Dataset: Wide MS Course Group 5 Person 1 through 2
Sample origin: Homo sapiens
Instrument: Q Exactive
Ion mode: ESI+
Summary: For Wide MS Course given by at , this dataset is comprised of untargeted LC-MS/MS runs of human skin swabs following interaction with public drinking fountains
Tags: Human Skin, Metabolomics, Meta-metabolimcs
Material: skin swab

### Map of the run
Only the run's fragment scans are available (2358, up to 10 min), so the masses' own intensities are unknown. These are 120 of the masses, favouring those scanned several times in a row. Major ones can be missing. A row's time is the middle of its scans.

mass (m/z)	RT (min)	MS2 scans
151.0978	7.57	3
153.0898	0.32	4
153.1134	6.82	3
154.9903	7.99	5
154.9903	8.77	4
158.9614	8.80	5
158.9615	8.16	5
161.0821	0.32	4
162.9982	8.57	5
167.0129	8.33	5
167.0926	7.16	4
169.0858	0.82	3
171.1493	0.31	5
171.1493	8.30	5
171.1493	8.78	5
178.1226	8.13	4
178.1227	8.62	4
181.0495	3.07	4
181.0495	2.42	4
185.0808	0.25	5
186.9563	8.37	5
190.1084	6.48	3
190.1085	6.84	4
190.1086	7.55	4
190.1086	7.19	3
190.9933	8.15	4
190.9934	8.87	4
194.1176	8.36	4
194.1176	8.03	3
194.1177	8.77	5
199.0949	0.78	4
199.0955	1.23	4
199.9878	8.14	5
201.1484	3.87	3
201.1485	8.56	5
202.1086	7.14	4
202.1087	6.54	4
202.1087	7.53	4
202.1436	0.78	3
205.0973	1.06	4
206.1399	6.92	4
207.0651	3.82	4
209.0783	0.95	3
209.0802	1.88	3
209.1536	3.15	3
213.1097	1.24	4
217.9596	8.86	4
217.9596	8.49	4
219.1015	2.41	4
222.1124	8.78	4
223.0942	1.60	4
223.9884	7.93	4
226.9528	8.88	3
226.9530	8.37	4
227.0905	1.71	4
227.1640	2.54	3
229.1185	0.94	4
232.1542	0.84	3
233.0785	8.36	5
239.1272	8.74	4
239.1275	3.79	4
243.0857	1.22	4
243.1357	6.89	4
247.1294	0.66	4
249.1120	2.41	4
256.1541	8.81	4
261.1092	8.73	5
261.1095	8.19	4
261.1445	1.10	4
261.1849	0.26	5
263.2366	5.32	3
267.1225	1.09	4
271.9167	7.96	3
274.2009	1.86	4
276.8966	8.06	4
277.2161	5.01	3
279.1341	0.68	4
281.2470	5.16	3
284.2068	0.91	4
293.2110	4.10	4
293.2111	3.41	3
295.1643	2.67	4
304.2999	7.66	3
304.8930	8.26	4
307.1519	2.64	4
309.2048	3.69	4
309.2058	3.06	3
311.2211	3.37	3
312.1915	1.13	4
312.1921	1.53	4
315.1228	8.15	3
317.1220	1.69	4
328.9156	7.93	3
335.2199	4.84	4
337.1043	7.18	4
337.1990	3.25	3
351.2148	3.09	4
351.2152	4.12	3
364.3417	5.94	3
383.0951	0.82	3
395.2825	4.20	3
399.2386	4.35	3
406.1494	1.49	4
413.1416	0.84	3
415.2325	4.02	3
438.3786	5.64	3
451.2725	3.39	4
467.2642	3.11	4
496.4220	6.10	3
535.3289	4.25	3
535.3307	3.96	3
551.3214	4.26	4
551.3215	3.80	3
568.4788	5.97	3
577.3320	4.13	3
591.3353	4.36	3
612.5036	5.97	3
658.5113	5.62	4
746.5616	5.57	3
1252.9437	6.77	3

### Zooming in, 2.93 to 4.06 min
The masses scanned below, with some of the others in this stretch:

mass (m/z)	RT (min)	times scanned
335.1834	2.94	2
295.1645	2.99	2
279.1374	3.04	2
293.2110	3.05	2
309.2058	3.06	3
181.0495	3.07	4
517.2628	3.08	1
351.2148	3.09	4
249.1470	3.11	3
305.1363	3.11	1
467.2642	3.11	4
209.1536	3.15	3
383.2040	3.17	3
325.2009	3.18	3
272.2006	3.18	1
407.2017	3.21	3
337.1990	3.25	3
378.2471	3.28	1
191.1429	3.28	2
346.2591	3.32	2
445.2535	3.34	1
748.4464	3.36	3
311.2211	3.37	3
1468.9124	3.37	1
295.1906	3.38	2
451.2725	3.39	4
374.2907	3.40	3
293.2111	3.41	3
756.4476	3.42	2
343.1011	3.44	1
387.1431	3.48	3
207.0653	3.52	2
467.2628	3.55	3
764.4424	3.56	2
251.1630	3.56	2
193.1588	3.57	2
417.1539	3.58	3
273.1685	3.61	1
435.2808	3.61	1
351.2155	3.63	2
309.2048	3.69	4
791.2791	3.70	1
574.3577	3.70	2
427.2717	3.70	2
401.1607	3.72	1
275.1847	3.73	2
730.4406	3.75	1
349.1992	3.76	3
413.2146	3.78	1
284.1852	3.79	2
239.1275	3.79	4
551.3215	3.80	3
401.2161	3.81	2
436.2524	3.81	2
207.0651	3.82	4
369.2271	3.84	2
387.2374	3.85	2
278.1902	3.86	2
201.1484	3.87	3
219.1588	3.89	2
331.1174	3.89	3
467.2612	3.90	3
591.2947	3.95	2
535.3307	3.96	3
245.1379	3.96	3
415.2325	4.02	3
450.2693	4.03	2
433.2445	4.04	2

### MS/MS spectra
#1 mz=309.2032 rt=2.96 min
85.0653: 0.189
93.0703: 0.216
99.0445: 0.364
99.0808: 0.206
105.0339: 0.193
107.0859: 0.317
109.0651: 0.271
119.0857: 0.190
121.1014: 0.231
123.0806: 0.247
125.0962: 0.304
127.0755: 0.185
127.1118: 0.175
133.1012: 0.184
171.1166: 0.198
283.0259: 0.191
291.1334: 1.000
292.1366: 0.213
Fragments with one fitting formula: 109.0651 C7H9O+, 107.0859 C8H11+, 99.0808 C6H11O+, 99.0445 C5H7O2+, 93.0703 C7H9+. No confident formula. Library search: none.

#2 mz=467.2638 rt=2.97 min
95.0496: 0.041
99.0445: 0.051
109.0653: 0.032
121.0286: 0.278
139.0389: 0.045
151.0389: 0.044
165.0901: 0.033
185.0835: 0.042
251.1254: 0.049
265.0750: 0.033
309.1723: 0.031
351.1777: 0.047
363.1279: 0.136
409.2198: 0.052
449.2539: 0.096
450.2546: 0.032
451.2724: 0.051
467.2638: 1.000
Mass differences fit H2O to 449.2539. Fragments with one fitting formula: 109.0653 C7H9O+, 99.0445 C5H7O2+, 95.0496 C6H7O+. No confident formula. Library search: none.

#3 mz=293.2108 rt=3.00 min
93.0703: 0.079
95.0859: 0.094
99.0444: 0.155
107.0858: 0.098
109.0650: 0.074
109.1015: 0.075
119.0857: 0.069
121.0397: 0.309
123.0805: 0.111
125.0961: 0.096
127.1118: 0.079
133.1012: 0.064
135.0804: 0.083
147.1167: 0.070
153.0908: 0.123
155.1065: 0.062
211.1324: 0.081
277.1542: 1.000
Composition C18H29O3+; not identified further. A better scan would help confirm this. Much of the strong signal is not assigned to this ion.

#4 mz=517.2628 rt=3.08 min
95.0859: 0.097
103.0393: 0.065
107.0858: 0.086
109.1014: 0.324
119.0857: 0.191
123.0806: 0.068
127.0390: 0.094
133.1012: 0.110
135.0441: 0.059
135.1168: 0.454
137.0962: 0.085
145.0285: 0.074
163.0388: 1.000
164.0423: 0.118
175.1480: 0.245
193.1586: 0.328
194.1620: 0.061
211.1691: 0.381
Mass differences fit C12H20O10 to 193.1586. Tentatively CC1=CC(=O)CC(C)(C)C1CCC(C)OC1OC(CO)C(O)C(OC(=O)CC(C)(O)CC(=O)O)C1O or a related isomer (C25H40O11, [M+H]+). Confidence 0.50.

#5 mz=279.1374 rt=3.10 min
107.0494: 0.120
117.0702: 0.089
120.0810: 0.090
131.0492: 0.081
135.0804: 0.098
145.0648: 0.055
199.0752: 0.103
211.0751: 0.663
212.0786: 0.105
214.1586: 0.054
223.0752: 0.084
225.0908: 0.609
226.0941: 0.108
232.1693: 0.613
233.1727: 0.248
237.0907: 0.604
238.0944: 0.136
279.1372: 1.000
Mass differences fit C3H6 to 237.0907, C4H8 to 223.0752, C5H8 to 211.0751. Fragments with one fitting formula: 120.0810 C8H10N+, 117.0702 C9H9+, 107.0494 C7H7O+. No confident formula. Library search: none.

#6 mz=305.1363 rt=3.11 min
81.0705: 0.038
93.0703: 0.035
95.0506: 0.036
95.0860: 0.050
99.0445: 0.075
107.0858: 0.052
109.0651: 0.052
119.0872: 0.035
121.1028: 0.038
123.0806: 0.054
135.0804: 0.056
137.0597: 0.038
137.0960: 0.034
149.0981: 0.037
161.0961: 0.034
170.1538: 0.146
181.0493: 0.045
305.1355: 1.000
Ion C15H22NaO5+, likely [M+Na]+ of C15H22O5; structure open. This ion alone may not settle the call. Confidence 0.86.

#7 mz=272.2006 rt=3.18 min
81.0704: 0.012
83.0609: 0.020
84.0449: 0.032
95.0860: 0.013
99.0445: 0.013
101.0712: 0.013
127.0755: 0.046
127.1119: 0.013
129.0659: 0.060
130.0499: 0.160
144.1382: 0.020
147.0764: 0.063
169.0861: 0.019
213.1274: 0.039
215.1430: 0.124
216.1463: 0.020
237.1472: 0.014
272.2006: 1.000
Mass differences fit C3H9N to 213.1274. Fragments with one fitting formula: 127.1119 C8H15O+, 95.0860 C7H11+, 84.0449 C4H6NO+, 81.0704 C6H9+. Often a marker: 84.0449 (glutamate or glutamine fragment); isomers are possible. No confident formula. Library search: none.

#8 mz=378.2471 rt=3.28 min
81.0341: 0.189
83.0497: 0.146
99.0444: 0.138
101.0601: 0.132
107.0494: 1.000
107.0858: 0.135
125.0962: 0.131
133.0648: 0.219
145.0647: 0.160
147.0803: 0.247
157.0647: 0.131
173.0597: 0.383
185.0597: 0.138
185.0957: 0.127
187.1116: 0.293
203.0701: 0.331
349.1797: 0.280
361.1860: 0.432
Fragments with one fitting formula: 107.0858 C8H11+, 107.0494 C7H7O+, 99.0444 C5H7O2+, 83.0497 C5H7O+, 81.0341 C5H5O+. No confident formula. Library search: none.

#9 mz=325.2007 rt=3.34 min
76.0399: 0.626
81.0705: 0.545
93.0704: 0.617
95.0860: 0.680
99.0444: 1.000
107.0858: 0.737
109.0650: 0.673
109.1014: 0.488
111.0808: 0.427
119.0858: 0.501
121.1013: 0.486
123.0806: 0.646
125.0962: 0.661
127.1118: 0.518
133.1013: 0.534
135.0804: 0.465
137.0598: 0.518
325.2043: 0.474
Ion C18H29O5+, likely [M+H]+ of C18H28O5; structure open. Confidence 0.85.
Ranked candidates for C18H28O5 [M+H]+:
  Hymeglusin, CC(=CC(=O)O)C=C(C)CC(C)CCCCC1OC(=O)C1CO, p=0.09
  CC12CC3OCCCC3OC1CC1OC3CCCOC3CC1O2, p=0.05
  something else, p=0.86

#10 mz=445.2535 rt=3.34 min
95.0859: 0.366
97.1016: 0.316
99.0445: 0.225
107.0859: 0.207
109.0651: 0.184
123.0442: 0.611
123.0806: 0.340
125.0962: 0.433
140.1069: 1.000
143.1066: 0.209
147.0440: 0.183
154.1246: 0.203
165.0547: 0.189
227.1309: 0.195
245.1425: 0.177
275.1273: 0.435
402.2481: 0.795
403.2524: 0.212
Mass differences fit HNCO to 402.2481. Fragments with one fitting formula: 123.0442 C7H7O2+, 107.0859 C8H11+, 99.0445 C5H7O2+, 97.1016 C7H13+, 95.0859 C7H11+. No confident formula. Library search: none.

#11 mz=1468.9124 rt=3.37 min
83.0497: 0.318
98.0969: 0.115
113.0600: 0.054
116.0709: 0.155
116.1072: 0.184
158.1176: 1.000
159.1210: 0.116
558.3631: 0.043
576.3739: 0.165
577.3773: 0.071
Fragments with one fitting formula: 116.1072 C6H14NO+, 116.0709 C5H10NO2+, 113.0600 C6H9O2+, 98.0969 C6H12N+, 83.0497 C5H7O+. No confident formula. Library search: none.

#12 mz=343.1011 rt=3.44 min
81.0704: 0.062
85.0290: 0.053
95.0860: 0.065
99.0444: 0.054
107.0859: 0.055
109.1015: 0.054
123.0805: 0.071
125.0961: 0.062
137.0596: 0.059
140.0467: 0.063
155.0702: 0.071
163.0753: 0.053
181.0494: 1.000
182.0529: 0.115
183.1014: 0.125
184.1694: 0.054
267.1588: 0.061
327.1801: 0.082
Mass differences fit C6H10O5 to 181.0494. Fragments with one fitting formula: 109.1015 C8H13+, 107.0859 C8H11+, 99.0444 C5H7O2+, 95.0860 C7H11+, 81.0704 C6H9+. No confident formula. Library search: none.

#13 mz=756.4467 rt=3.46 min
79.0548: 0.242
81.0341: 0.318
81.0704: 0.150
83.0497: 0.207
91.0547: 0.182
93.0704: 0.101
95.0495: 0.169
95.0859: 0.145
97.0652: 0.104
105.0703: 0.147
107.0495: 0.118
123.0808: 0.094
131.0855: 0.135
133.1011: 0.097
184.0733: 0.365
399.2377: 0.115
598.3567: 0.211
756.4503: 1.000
Fragments with one fitting formula: 95.0495 C6H7O+, 91.0547 C7H7+, 83.0497 C5H7O+, 81.0341 C5H5O+, 79.0548 C6H7+. Often a marker: 91.0547 (benzyl or tropylium); isomers are possible. Ranked ion formulas (unconfirmed): C46H62NO8+ 0.23. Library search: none.

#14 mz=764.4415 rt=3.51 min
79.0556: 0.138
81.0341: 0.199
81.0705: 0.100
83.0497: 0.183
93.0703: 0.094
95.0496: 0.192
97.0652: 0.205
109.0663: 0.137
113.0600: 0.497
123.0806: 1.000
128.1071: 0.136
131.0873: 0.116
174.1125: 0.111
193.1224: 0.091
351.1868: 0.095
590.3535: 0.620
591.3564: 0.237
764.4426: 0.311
Tentative composition C37H66NO15+. Confidence 0.69.

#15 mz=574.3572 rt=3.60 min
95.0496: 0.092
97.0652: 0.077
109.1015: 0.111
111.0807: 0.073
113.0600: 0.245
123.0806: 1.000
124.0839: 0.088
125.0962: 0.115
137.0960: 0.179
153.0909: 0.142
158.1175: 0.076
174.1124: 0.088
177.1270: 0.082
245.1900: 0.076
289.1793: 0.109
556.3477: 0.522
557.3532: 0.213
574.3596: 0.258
Mass differences fit H2O to 556.3477. Ion C29H52NO10+, likely [M+H]+ of C29H51NO10; structure open. Confidence 0.84.

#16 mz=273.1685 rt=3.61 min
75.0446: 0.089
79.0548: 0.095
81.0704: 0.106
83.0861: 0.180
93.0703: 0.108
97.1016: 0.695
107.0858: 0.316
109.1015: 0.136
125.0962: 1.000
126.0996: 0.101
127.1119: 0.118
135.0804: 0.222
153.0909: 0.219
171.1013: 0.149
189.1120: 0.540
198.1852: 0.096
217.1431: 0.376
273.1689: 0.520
Mass differences fit C6H10O4 to 127.1119. Ion C14H25O5+, likely [M+H]+ of C14H24O5; structure open. Confidence 0.84.

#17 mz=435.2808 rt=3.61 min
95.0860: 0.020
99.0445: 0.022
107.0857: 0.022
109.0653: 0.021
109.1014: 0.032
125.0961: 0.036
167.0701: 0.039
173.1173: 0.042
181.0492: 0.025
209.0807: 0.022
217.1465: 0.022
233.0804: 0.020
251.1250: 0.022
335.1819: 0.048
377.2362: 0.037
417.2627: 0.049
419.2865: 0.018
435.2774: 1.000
Fragments with one fitting formula: 109.1014 C8H13+, 109.0653 C7H9O+, 107.0857 C8H11+, 99.0445 C5H7O2+, 95.0860 C7H11+. No confident formula. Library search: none.

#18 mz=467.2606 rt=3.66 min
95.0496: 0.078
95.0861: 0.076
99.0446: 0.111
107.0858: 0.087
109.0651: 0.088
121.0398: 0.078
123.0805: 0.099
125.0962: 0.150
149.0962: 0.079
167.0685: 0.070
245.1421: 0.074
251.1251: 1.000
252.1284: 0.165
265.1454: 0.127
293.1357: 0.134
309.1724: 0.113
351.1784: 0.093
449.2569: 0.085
Fragments with one fitting formula: 149.0962 C10H13O+, 109.0651 C7H9O+, 107.0858 C8H11+, 99.0446 C5H7O2+, 95.0496 C6H7O+. No confident formula. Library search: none.

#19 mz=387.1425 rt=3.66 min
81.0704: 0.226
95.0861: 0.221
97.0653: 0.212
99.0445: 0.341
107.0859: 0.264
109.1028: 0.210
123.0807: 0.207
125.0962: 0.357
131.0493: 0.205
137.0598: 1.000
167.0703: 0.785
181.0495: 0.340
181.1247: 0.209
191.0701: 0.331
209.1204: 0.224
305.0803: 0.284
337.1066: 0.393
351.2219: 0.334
Fragments with one fitting formula: 107.0859 C8H11+, 99.0445 C5H7O2+, 97.0653 C6H9O+, 95.0861 C7H11+, 81.0704 C6H9+. Ranked ion formulas (unconfirmed): C21H23O7+ 0.48. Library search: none.

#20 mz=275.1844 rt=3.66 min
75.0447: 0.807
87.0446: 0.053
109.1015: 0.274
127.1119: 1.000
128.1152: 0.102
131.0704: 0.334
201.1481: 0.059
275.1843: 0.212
Tentative composition C14H27O5+.

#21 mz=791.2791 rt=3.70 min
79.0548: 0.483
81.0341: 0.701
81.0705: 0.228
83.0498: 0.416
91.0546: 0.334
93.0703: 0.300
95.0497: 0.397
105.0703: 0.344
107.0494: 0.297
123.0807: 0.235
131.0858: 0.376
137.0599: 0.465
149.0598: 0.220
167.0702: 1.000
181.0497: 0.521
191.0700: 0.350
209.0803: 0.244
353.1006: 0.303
Fragments with one fitting formula: 131.0858 C10H11+, 95.0497 C6H7O+, 83.0498 C5H7O+, 81.0341 C5H5O+, 79.0548 C6H7+. No confident formula. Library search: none.

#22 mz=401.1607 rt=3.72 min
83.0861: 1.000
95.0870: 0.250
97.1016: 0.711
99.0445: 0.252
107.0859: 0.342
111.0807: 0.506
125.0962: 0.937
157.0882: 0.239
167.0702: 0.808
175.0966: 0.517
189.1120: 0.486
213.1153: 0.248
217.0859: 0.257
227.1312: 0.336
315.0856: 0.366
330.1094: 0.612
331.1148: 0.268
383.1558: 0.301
[M+H-H2O]+ of C22H26O8, probably syringaresinol, COc1cc(C2OCC3C(c4cc(OC)c(O)c(OC)c4)OCC23)cc(OC)c1O. A better scan would help confirm this. Confidence 0.86.
Ranked candidates for C22H26O8 [M+H-H2O]+:
  syringaresinol, COc1cc(C2OCC3C(c4cc(OC)c(O)c(OC)c4)OCC23)cc(OC)c1O, p=0.86
  something else, p=0.14

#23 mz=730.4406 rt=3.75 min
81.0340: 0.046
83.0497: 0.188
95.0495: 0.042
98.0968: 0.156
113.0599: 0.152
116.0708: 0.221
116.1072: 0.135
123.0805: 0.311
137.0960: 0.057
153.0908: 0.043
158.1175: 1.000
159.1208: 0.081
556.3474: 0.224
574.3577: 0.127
Fragments with one fitting formula: 116.1072 C6H14NO+, 116.0708 C5H10NO2+, 113.0599 C6H9O2+, 98.0968 C6H12N+, 83.0497 C5H7O+. No confident formula. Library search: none.

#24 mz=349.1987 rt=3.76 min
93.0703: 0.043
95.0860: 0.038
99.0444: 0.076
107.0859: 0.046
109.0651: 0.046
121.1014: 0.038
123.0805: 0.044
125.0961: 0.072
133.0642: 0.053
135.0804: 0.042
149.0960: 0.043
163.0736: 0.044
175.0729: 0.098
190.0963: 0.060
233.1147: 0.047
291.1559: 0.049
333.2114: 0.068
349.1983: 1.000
Fragments with one fitting formula: 109.0651 C7H9O+, 107.0859 C8H11+, 99.0444 C5H7O2+, 95.0860 C7H11+, 93.0703 C7H9+. No confident formula. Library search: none.

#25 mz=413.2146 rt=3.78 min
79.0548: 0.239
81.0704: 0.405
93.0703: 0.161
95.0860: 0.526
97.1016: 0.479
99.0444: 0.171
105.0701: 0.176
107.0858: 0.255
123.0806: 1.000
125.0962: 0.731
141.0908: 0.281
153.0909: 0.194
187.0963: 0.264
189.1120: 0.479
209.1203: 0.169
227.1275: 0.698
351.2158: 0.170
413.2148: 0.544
Fragments with one fitting formula: 107.0858 C8H11+, 97.1016 C7H13+, 95.0860 C7H11+, 81.0704 C6H9+, 79.0548 C6H7+. Ranked ion formulas (unconfirmed): C21H33O8+ 0.13; C19H34NaO8+ 0.12. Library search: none. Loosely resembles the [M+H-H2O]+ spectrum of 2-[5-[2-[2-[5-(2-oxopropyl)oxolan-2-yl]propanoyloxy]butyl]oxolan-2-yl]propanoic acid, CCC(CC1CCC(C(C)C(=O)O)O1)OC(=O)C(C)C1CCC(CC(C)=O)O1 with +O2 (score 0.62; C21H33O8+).

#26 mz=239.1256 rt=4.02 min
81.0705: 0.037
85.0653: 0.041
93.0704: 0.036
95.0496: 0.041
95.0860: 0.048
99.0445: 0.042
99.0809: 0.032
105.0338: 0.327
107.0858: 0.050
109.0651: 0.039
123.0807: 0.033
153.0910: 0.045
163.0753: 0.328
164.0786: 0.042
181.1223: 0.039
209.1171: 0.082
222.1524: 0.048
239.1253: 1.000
Ion C11H20NaO4+, likely [M+Na]+ of C11H20O4; structure open. This ion alone may not settle the call. Confidence 0.92.

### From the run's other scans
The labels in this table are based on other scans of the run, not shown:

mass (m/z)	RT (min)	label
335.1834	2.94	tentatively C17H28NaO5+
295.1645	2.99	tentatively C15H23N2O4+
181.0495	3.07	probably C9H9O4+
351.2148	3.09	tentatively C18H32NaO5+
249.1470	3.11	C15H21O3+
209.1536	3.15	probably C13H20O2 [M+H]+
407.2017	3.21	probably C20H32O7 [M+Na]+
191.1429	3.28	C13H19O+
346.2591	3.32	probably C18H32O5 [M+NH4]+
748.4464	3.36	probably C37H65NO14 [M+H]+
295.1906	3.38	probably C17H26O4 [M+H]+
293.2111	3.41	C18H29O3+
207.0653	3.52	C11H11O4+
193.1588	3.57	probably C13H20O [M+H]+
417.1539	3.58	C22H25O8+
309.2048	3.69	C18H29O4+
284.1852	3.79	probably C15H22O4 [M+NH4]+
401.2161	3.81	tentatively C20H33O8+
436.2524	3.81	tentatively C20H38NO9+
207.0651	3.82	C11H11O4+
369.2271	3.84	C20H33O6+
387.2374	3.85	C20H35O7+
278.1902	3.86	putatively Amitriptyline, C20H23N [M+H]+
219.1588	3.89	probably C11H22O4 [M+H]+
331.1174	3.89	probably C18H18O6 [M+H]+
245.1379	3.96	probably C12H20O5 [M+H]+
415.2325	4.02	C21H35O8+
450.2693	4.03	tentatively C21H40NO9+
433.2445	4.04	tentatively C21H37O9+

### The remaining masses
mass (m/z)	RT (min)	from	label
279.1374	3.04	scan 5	unknown
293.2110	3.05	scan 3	probably C18H29O3+ (the spectrum may be mixed)
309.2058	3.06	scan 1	unknown
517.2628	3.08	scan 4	tentatively CC1=CC(=O)CC(C)(C)C1CCC(C)OC1OC(CO)C(O)C(OC(=O)CC(C)(O)CC(=O)O)C1O or an isomer, C25H40O11 [M+H]+
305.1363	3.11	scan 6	probably C15H22O5 [M+Na]+
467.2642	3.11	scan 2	unknown
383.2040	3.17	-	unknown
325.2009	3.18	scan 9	probably C18H28O5 [M+H]+
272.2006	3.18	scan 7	unknown
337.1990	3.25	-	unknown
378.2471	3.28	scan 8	unknown
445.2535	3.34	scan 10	unknown
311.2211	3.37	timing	probably [M+H-H2O]+ of the molecule that gives 346.2591 (C18H32O5)
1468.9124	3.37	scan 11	unknown
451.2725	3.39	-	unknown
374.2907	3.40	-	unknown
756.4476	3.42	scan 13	unknown
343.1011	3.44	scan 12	unknown
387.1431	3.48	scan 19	unknown
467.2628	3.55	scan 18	unknown
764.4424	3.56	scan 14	tentatively C37H66NO15+
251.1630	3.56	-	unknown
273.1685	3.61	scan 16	probably C14H24O5 [M+H]+
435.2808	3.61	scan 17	unknown
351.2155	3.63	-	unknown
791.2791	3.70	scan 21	unknown
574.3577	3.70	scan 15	probably C29H51NO10 [M+H]+
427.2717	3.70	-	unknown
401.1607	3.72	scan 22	likely syringaresinol, C22H26O8 [M+H-H2O]+
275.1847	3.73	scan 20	tentatively C14H27O5+
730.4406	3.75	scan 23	unknown
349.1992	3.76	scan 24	unknown
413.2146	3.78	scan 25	unknown
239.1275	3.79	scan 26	probably C11H20O4 [M+Na]+
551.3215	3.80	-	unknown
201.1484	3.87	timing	probably [M+H-H2O]+ of the molecule that gives 219.1588 (C11H22O4)
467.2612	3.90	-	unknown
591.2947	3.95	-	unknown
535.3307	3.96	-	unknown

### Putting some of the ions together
- At 3.32 min, 2 masses probably come from one molecule, C18H32O5: 346.2591 [M+NH4]+ and 311.2211 [M+H-H2O]+.
- At 3.89 min, 2 masses probably come from one molecule, C11H22O4: 219.1588 [M+H]+ and 201.1484 [M+H-H2O]+.